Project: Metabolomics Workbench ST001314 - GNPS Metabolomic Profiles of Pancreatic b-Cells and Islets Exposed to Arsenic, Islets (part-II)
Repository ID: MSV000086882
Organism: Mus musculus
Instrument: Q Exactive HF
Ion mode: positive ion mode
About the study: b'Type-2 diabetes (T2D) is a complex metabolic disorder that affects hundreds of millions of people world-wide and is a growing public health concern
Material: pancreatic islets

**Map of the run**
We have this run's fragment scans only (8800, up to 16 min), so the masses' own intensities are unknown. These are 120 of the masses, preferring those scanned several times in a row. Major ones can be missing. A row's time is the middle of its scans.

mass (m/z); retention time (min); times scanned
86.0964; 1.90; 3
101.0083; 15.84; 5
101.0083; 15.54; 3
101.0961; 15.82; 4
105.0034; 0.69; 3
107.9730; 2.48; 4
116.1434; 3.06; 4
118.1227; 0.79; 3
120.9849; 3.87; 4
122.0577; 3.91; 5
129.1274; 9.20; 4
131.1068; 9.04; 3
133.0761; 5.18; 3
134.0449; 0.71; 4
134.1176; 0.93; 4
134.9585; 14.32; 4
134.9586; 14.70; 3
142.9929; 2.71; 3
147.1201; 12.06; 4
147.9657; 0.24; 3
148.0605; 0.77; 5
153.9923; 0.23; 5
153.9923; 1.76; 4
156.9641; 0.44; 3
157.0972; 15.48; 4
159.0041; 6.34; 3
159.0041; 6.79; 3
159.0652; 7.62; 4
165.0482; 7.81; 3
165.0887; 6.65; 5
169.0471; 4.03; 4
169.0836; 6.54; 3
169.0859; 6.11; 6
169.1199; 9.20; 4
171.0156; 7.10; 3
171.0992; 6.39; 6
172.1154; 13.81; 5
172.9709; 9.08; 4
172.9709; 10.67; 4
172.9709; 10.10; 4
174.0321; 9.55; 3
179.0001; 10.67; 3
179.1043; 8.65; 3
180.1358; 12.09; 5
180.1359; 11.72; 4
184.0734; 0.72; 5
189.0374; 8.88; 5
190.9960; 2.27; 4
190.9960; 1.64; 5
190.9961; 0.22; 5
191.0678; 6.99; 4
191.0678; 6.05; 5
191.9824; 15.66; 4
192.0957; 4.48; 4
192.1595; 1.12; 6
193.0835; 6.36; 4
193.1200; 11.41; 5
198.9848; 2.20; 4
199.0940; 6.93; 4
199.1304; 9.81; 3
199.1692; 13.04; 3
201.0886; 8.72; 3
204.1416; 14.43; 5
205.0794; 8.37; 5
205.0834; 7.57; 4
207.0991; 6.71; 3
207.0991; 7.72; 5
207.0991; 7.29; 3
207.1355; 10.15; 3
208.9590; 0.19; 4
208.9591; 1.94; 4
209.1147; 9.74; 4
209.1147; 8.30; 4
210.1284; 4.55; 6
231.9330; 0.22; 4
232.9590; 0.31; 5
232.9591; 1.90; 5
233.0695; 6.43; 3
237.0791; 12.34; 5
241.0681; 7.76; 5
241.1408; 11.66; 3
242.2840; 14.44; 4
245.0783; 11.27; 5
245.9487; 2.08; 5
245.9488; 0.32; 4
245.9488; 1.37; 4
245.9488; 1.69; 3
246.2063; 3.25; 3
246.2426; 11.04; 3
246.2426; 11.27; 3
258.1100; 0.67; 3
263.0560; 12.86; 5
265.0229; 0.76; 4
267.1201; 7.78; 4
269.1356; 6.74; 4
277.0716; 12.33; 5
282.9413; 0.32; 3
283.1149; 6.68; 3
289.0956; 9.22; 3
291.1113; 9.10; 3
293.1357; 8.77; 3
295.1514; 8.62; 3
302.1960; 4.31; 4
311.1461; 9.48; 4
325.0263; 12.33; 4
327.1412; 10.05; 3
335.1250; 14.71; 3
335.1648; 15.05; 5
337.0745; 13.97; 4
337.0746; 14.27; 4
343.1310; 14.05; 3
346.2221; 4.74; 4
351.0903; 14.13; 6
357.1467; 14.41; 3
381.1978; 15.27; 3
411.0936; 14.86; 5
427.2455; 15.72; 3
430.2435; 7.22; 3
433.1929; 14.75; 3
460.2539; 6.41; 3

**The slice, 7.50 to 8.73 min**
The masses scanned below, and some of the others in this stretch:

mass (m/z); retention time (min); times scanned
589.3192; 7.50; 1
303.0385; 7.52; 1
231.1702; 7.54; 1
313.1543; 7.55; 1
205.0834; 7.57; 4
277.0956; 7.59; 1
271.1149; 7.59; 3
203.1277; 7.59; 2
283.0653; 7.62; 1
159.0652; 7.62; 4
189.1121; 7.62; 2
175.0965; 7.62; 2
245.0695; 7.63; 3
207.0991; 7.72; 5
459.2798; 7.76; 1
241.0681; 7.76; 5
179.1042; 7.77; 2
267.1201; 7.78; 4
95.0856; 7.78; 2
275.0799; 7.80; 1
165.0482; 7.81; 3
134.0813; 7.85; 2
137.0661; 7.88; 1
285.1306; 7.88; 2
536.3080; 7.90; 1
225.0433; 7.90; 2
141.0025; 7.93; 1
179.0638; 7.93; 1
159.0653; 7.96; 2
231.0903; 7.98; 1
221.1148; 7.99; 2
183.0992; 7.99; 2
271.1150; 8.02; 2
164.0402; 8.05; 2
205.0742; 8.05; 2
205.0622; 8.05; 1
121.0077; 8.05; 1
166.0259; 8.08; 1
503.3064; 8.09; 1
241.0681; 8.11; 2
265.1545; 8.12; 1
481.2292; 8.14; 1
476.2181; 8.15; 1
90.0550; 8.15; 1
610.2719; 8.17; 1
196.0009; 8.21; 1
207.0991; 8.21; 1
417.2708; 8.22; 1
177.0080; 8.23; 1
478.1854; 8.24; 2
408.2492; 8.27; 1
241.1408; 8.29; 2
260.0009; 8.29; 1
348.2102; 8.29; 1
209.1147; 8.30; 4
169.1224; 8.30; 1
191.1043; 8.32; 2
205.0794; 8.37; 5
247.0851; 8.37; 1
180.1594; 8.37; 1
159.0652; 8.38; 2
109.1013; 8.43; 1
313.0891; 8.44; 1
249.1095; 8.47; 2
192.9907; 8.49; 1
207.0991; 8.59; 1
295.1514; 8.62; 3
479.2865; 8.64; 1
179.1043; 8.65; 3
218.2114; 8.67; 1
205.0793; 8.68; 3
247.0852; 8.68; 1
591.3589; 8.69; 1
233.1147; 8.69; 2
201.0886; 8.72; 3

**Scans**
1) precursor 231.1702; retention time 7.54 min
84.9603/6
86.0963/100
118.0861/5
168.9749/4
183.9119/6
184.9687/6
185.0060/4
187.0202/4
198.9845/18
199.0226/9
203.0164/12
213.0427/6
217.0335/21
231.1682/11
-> C11H23N2O3+; most likely C11H22N2O3 as [M+H]+. No structure assigned. Confidence 0.95. Class: Carboxylic acids and derivatives.
Structure candidates for C11H22N2O3 [M+H]+, most likely first: H-Ile-Val-OH, CCC(C)C(N)C(=O)NC(C(=O)O)C(C)C, p=0.16; Leucylvaline, CC(C)CC(N)C(=O)NC(C(=O)O)C(C)C, p=0.14; CCCCNCC(=O)NC(C(=O)O)C(C)C, p=0.11; none of these, p=0.59
Fragment ions: 86.0963 C5H12N+ (loss of C6H11NO3); 118.0861 C5H12NO2+ (loss of C6H11NO); 231.1682 C11H23N2O3+ (precursor)

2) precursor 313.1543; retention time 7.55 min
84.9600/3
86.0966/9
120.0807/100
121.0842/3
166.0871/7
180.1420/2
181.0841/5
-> Phe-Phe, NC(Cc1ccccc1)C(=O)NC(Cc1ccccc1)C(=O)O or a close isomer (C18H20N2O3, [M+H]+). Confidence 0.95. Class: Carboxylic acids and derivatives.
Fragment ions: 86.0966 C5H12N+; 120.0807 C8H10N+ (loss of C10H11NO3)

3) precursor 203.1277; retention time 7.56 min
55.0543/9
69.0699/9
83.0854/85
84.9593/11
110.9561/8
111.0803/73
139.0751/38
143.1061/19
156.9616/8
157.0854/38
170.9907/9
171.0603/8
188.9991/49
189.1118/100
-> C10H19O4+; most likely C10H18O4 as [M+H]+. No structure assigned. Confidence 0.98.
Fragment ions: 55.0543 C4H7+ (loss of C6H12O4); 69.0699 C5H9+ (loss of C5H10O4); 83.0854 C6H11+ (loss of C4H8O4); 111.0803 C7H11O+ (loss of C3H8O3); 139.0751 C8H11O2+; 143.1061 C8H15O2+ (loss of C2H4O2); 157.0854 C8H13O3+ (loss of C2H6O); 189.1118 C9H17O4+ (loss of CH2)

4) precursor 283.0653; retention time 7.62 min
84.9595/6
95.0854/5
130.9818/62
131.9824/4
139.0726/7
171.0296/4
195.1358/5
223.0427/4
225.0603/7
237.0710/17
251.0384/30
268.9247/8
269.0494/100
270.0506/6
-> Mass differences fit CH4O to 251.0384. Formula: undetermined. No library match.

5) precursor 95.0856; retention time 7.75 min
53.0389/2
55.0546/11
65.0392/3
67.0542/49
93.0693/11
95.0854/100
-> Ion formula C7H11+; adduct and structure open. May be an in-source fragment. Confidence 1.00.
Fragment ions: 53.0389 C4H5+ (loss of C3H6); 55.0546 C4H7+ (loss of C3H4); 65.0392 C5H5+ (loss of C2H6); 67.0542 C5H7+ (loss of C2H4); 95.0854 C7H11+ (precursor)

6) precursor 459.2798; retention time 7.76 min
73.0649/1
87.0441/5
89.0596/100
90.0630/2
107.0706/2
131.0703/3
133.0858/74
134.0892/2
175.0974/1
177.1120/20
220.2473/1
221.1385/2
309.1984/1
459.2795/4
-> Formula C20H42O11, ion [M+H]+. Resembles decaethylene glycol (OCCOCCOCCOCCOCCOCCOCCOCCOCCOCCO) but not peak for peak; possibly an isomer. Class: Organooxygen compounds.
Fragment ions: 87.0441 C4H7O2+; 89.0596 C4H9O2+; 107.0706 C4H11O3+; 131.0703 C6H11O3+; 133.0858 C6H13O3+; 177.1120 C8H17O4+; 221.1385 C10H21O5+; 459.2795 C20H43O11+ (precursor)

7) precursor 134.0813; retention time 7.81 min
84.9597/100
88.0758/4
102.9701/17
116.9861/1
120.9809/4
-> Best ion formula, uncertain: C5H12NO3+. The call may need more than this one scan. Much of the strong signal is not assigned to this ion.

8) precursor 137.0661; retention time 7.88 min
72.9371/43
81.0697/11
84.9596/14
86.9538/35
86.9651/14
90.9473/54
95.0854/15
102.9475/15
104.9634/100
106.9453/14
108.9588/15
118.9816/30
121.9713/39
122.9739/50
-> Reads as inorganic or metal-containing ion. Confidence 0.80.

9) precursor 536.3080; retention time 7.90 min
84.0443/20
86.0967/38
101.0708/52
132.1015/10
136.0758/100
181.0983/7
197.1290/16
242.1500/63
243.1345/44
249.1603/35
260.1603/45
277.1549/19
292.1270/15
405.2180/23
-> C26H42N5O7+; most likely C26H41N5O7 as [M+H]+. No structure assigned. Confidence 0.99. Class: Polypeptides.
Structure candidates for C26H41N5O7 [M+H]+, most likely first: CCC(C)C(N)C(=O)NC(Cc1ccc(O)cc1)C(=O)NC(CCC(N)=O)C(=O)NC(CC(C)C)C(=O)O (in silico), p=0.06; CC(C)CC(N)C(=O)NC(Cc1ccc(O)cc1)C(=O)NC(CCC(N)=O)C(=O)NC(CC(C)C)C(=O)O (in silico), p=0.04; none of these, p=0.90
Fragment ions: 84.0443 C4H6NO+; 86.0967 C5H12N+; 101.0708 C4H9N2O+; 132.1015 C6H14NO2+; 136.0758 C8H10NO+; 197.1290 C10H17N2O2+; 242.1500 C11H20N3O3+; 243.1345 C11H19N2O4+; 249.1603 C14H21N2O2+; 260.1603 C11H22N3O4+; 277.1549 C15H21N2O3+; 405.2180 C25H29N2O3+

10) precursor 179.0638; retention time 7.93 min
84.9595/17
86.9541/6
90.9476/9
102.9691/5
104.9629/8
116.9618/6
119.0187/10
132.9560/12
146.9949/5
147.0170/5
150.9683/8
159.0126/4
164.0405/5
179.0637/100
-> Best ion formula, uncertain: C9H11N2S+. The call may need more than this one scan.

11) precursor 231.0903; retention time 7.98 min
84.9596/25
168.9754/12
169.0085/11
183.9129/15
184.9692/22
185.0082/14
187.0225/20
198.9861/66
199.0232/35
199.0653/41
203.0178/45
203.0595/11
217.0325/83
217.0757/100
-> Mass differences fit C2H4 to 203.0595. Formula: undetermined. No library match.

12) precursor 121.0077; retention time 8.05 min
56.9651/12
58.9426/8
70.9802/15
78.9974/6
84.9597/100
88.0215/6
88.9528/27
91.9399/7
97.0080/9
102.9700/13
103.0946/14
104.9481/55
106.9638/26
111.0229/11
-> Reads as inorganic or metal-containing ion. Confidence 0.80.

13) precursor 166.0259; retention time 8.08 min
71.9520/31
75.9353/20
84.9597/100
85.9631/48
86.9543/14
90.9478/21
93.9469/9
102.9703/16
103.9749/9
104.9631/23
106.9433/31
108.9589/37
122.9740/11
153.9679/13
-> Reads as inorganic or metal-containing ion. Confidence 0.80.

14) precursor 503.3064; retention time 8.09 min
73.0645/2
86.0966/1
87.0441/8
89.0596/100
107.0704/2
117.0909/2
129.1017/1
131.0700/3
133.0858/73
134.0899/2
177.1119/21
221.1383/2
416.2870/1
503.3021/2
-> [M+H]+, C22H46O12, OCCOCCOCCOCCOCCOCCOCCOCCOCCOCCOCCO, undecaethylene glycol [level 2]. Compound class: Organooxygen compounds.
Fragment ions: 87.0441 C4H7O2+; 89.0596 C4H9O2+ from *CCOCCO; 107.0704 C4H11O3+ from *OCCOCCO; 117.0909 C6H13O2+; 131.0700 C6H11O3+; 133.0858 C6H13O3+ from *CCOCCOCCO; 177.1119 C8H17O4+ from *CCOCCOCCOCCO; 221.1383 C10H21O5+ from *CCOCCOCCOCCOCCO; 503.3021 C22H47O12+ (precursor)

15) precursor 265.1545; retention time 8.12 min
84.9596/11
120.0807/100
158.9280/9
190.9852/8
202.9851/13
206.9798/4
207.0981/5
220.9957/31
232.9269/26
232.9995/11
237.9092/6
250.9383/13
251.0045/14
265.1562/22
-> C14H21N2O3+; most likely C14H20N2O3 as [M+H]+. No structure assigned.

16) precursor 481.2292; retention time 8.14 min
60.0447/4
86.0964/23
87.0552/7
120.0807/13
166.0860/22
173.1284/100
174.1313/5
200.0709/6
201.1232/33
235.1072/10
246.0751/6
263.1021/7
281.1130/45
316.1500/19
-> C22H33N4O8+; most likely C22H32N4O8 as [M+H]+. No structure assigned. Confidence 1.00. Class: Polypeptides.
Structure candidates for C22H32N4O8 [M+H]+, most likely first: CC(C)CC(NC(=O)C(N)CO)C(=O)NC(CC(=O)O)C(=O)NC(Cc1ccccc1)C(=O)O (in silico), p=0.15; CCC(C)C(NC(=O)C(N)CO)C(=O)NC(CC(=O)O)C(=O)NC(Cc1ccccc1)C(=O)O (in silico), p=0.05; none of these, p=0.80
Fragment ions: 60.0447 C2H6NO+; 86.0964 C5H12N+; 87.0552 C3H7N2O+; 120.0807 C8H10N+; 166.0860 C9H12NO2+; 173.1284 C8H17N2O2+; 200.0709 C12H10NO2+; 201.1232 C9H17N2O3+; 235.1072 C12H15N2O3+; 246.0751 C13H12NO4+; 263.1021 C13H15N2O4+; 281.1130 C13H17N2O5+; 316.1500 C13H22N3O6+ (loss of C9H11NO2)

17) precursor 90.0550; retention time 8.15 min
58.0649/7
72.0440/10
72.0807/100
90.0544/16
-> Ion formula C3H8NO2+; adduct and structure open. Much of the strong signal is not assigned to this ion.

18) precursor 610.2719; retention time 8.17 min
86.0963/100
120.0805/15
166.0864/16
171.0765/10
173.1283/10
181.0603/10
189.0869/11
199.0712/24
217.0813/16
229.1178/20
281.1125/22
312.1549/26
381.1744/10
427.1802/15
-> C27H40N5O11+; most likely C27H39N5O11 as [M+H]+. No structure assigned. Confidence 1.00. Class: Polypeptides.
Structure candidates for C27H39N5O11 [M+H]+, most likely first: CC(C)CC(NC(=O)C(CO)NC(=O)C(N)CCC(=O)O)C(=O)NC(CC(=O)O)C(=O)NC(Cc1ccccc1)C(=O)O (in silico), p=0.21; none of these, p=0.79
Fragment ions: 86.0963 C5H12N+; 120.0805 C8H10N+; 166.0864 C9H12NO2+; 171.0765 C7H11N2O3+; 173.1283 C8H17N2O2+; 181.0603 C8H9N2O3+; 189.0869 C7H13N2O4+; 199.0712 C8H11N2O4+; 217.0813 C8H13N2O5+; 229.1178 C10H17N2O4+; 281.1125 C13H17N2O5+; 312.1549 C14H22N3O5+; 381.1744 C16H29O10+

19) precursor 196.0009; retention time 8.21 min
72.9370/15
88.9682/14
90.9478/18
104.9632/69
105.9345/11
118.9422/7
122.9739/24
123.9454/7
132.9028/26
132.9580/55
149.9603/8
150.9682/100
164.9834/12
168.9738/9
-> Reads as inorganic or metal-containing ion. Confidence 0.80.

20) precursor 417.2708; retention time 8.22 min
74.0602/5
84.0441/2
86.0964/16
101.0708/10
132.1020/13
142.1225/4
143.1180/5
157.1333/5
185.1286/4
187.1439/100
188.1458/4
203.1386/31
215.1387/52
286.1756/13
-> C19H37N4O6+; most likely C19H36N4O6 as [M+H]+. No structure assigned. Confidence 0.99.
Fragment ions: 74.0602 C3H8NO+; 86.0964 C5H12N+; 101.0708 C4H9N2O+; 132.1020 C6H14NO2+; 143.1180 C7H15N2O+; 157.1333 C8H17N2O+; 187.1439 C9H19N2O2+; 203.1386 C9H19N2O3+; 215.1387 C10H19N2O3+; 286.1756 C13H24N3O4+ (loss of C6H13NO2)

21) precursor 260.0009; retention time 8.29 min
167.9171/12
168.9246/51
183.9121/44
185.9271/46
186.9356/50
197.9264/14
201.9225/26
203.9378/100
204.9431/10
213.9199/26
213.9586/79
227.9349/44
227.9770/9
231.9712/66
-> Reads as inorganic or metal-containing ion. Confidence 0.80.

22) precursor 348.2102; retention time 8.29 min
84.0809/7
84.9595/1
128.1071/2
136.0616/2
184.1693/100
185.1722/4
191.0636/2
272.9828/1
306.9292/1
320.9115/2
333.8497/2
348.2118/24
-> Tentative formulas, best first: C19H30N3OS+ 0.78. The first would be C19H29N3OS as [M+H]+. If C19H30N3OS+: assigned ions: 184.1693 C11H22NO+, 84.0809 C5H10N+. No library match.

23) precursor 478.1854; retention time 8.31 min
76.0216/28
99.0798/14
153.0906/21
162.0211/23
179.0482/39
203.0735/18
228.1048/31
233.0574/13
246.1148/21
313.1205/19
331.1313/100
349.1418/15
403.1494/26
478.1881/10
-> C19H32N3O9S+; most likely C19H31N3O9S as [M+H]+. No structure assigned. Confidence 0.98. Class: Carboxylic acids and derivatives.
Structure candidates for C19H31N3O9S [M+H]+, most likely first: CCCCCC(=O)C(CC(=O)O)SCC(NC(=O)CCC(N)C(=O)O)C(=O)NCC(=O)O (in silico), p=0.05; NC(CCC(=O)NC(CSC1CC(=O)OC1CCCCCO)C(=O)NCC(=O)O)C(=O)O (in silico), p=0.04; CCCCCC(=O)CC(SCC(NC(=O)CCC(N)C(=O)O)C(=O)NCC(=O)O)C(=O)O (in silico), p=0.03; none of these, p=0.88
Fragment ions: 76.0216 C2H6NS+; 99.0798 C6H11O+; 153.0906 C9H13O2+; 203.0735 C9H15O3S+; 228.1048 C11H18NO2S+; 313.1205 C14H21N2O4S+ (loss of C5H11NO5); 331.1313 C14H23N2O5S+ (loss of C5H9NO4); 349.1418 C14H25N2O6S+ (loss of C5H7NO3); 478.1881 C19H32N3O9S+ (precursor)

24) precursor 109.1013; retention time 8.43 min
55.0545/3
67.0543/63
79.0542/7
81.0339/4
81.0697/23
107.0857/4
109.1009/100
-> Ion formula C8H13+; adduct and structure open. Confidence 1.00.
Fragment ions: 55.0545 C4H7+ (loss of C4H6); 67.0543 C5H7+ (loss of C3H6); 79.0542 C6H7+ (loss of C2H6); 81.0697 C6H9+ (loss of C2H4); 109.1009 C8H13+ (precursor)

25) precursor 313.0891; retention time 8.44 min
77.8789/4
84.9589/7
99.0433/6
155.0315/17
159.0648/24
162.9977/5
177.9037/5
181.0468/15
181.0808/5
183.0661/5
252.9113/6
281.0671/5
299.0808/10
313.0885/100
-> Mass differences fit C5H8O4 to 181.0468. Formula: undetermined. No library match.

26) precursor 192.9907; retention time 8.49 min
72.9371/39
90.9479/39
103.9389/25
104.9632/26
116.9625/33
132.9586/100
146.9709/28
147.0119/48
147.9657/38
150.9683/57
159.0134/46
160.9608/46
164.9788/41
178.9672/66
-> Reads as inorganic or metal-containing ion. Confidence 0.80.

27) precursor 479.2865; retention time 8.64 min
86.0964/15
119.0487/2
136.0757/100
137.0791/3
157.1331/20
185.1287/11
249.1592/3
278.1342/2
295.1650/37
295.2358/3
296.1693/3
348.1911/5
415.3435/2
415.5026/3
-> C24H39N4O6+; most likely C24H38N4O6 as [M+H]+. No structure assigned. Confidence 0.99. Class: Polypeptides.
Fragment ions: 86.0964 C5H12N+; 136.0757 C8H10NO+; 157.1331 C8H17N2O+; 185.1287 C9H17N2O2+; 295.1650 C15H23N2O4+ (loss of C9H16N2O2); 348.1911 C18H26N3O4+ (loss of C6H13NO2)

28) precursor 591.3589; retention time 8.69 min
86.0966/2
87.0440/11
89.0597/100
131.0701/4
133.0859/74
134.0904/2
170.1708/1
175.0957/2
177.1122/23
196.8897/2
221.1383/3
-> Putatively HO-PEG13-OH (C26H54O14, [M+H]+): OCCOCCOCCOCCOCCOCCOCCOCCOCCOCCOCCOCCOCCO.
Fragment ions: 87.0440 C4H7O2+; 89.0597 C4H9O2+ from *CCOCCO; 131.0701 C6H11O3+; 133.0859 C6H13O3+ from *CCOCCOCCO; 175.0957 C8H15O4+; 177.1122 C8H17O4+ from *CCOCCOCCOCCO; 221.1383 C10H21O5+ from *CCOCCOCCOCCOCCO

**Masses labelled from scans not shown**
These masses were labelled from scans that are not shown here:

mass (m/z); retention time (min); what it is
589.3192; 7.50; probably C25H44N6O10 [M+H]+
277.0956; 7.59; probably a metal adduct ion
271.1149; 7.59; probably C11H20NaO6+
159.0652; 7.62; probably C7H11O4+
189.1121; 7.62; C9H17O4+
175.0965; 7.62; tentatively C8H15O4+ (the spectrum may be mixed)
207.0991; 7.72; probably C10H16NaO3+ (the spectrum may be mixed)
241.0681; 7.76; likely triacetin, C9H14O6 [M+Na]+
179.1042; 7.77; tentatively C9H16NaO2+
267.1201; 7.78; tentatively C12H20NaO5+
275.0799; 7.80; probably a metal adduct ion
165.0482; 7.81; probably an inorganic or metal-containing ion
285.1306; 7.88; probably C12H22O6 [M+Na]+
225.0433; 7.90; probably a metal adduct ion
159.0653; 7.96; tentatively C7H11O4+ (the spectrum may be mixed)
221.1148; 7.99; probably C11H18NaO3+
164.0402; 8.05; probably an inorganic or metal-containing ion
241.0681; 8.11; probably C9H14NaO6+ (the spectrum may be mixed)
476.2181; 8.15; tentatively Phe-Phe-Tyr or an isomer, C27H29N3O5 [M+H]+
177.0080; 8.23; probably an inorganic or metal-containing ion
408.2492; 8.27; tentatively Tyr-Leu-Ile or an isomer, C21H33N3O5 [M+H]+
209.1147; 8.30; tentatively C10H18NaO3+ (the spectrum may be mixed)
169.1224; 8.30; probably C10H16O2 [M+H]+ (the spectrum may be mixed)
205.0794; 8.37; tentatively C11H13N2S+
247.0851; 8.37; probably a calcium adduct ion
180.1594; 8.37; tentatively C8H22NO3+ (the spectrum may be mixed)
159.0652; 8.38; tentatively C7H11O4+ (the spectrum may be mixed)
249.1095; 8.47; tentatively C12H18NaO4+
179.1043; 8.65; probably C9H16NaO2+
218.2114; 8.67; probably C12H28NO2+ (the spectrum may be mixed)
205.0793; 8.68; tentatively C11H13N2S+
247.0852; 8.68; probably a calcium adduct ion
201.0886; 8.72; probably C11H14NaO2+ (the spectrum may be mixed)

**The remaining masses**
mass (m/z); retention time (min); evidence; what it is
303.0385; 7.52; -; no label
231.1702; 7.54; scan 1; probably C11H22N2O3 [M+H]+
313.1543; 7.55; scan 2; Phe-Phe or an isomer, C18H20N2O3 [M+H]+
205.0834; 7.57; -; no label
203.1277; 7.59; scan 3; probably C10H18O4 [M+H]+
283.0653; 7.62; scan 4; no label
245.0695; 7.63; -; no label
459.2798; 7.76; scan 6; tentatively decaethylene glycol or an isomer, C20H42O11 [M+H]+, usually a lab contaminant
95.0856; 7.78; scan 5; C7H11+
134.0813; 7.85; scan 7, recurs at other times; tentatively C5H12NO3+ (the spectrum may be mixed) (perhaps background, or a peak's tail)
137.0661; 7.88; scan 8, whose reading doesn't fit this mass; no label
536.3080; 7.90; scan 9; probably C26H41N5O7 [M+H]+
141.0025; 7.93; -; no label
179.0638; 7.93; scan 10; tentatively C9H11N2S+
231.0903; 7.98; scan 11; no label
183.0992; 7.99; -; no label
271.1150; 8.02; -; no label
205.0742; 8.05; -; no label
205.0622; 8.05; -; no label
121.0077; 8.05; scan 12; probably an inorganic or metal-containing ion
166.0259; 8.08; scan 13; probably an inorganic or metal-containing ion
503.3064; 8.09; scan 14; putatively undecaethylene glycol, C22H46O12 [M+H]+, usually a lab contaminant
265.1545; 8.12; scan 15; probably C14H20N2O3 [M+H]+
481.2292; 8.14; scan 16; probably C22H32N4O8 [M+H]+
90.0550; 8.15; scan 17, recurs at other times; probably C3H8NO2+ (the spectrum may be mixed) (perhaps background, or a peak's tail)
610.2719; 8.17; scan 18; probably C27H39N5O11 [M+H]+
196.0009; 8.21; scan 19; probably an inorganic or metal-containing ion
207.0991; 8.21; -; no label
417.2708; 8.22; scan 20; probably C19H36N4O6 [M+H]+
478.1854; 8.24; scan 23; probably C19H31N3O9S [M+H]+
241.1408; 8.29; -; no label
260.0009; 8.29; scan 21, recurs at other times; probably an inorganic or metal-containing ion (perhaps background, or a peak's tail)
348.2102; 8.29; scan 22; no label
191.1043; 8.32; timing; probably [M+Na]+ of the molecule that gives 169.1224 (C10H16O2)
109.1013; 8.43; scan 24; C8H13+
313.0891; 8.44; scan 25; no label
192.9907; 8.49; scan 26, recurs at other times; probably an inorganic or metal-containing ion (perhaps background, or a peak's tail)
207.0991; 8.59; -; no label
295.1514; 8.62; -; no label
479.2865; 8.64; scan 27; probably C24H38N4O6 [M+H]+
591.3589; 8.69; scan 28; putatively HO-PEG13-OH, C26H54O14 [M+H]+, usually a lab contaminant
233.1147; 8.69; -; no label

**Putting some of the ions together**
- At 8.30 min, 2 masses probably come from one molecule, C10H16O2: 169.1224 [M+H]+ and 191.1043 [M+Na]+.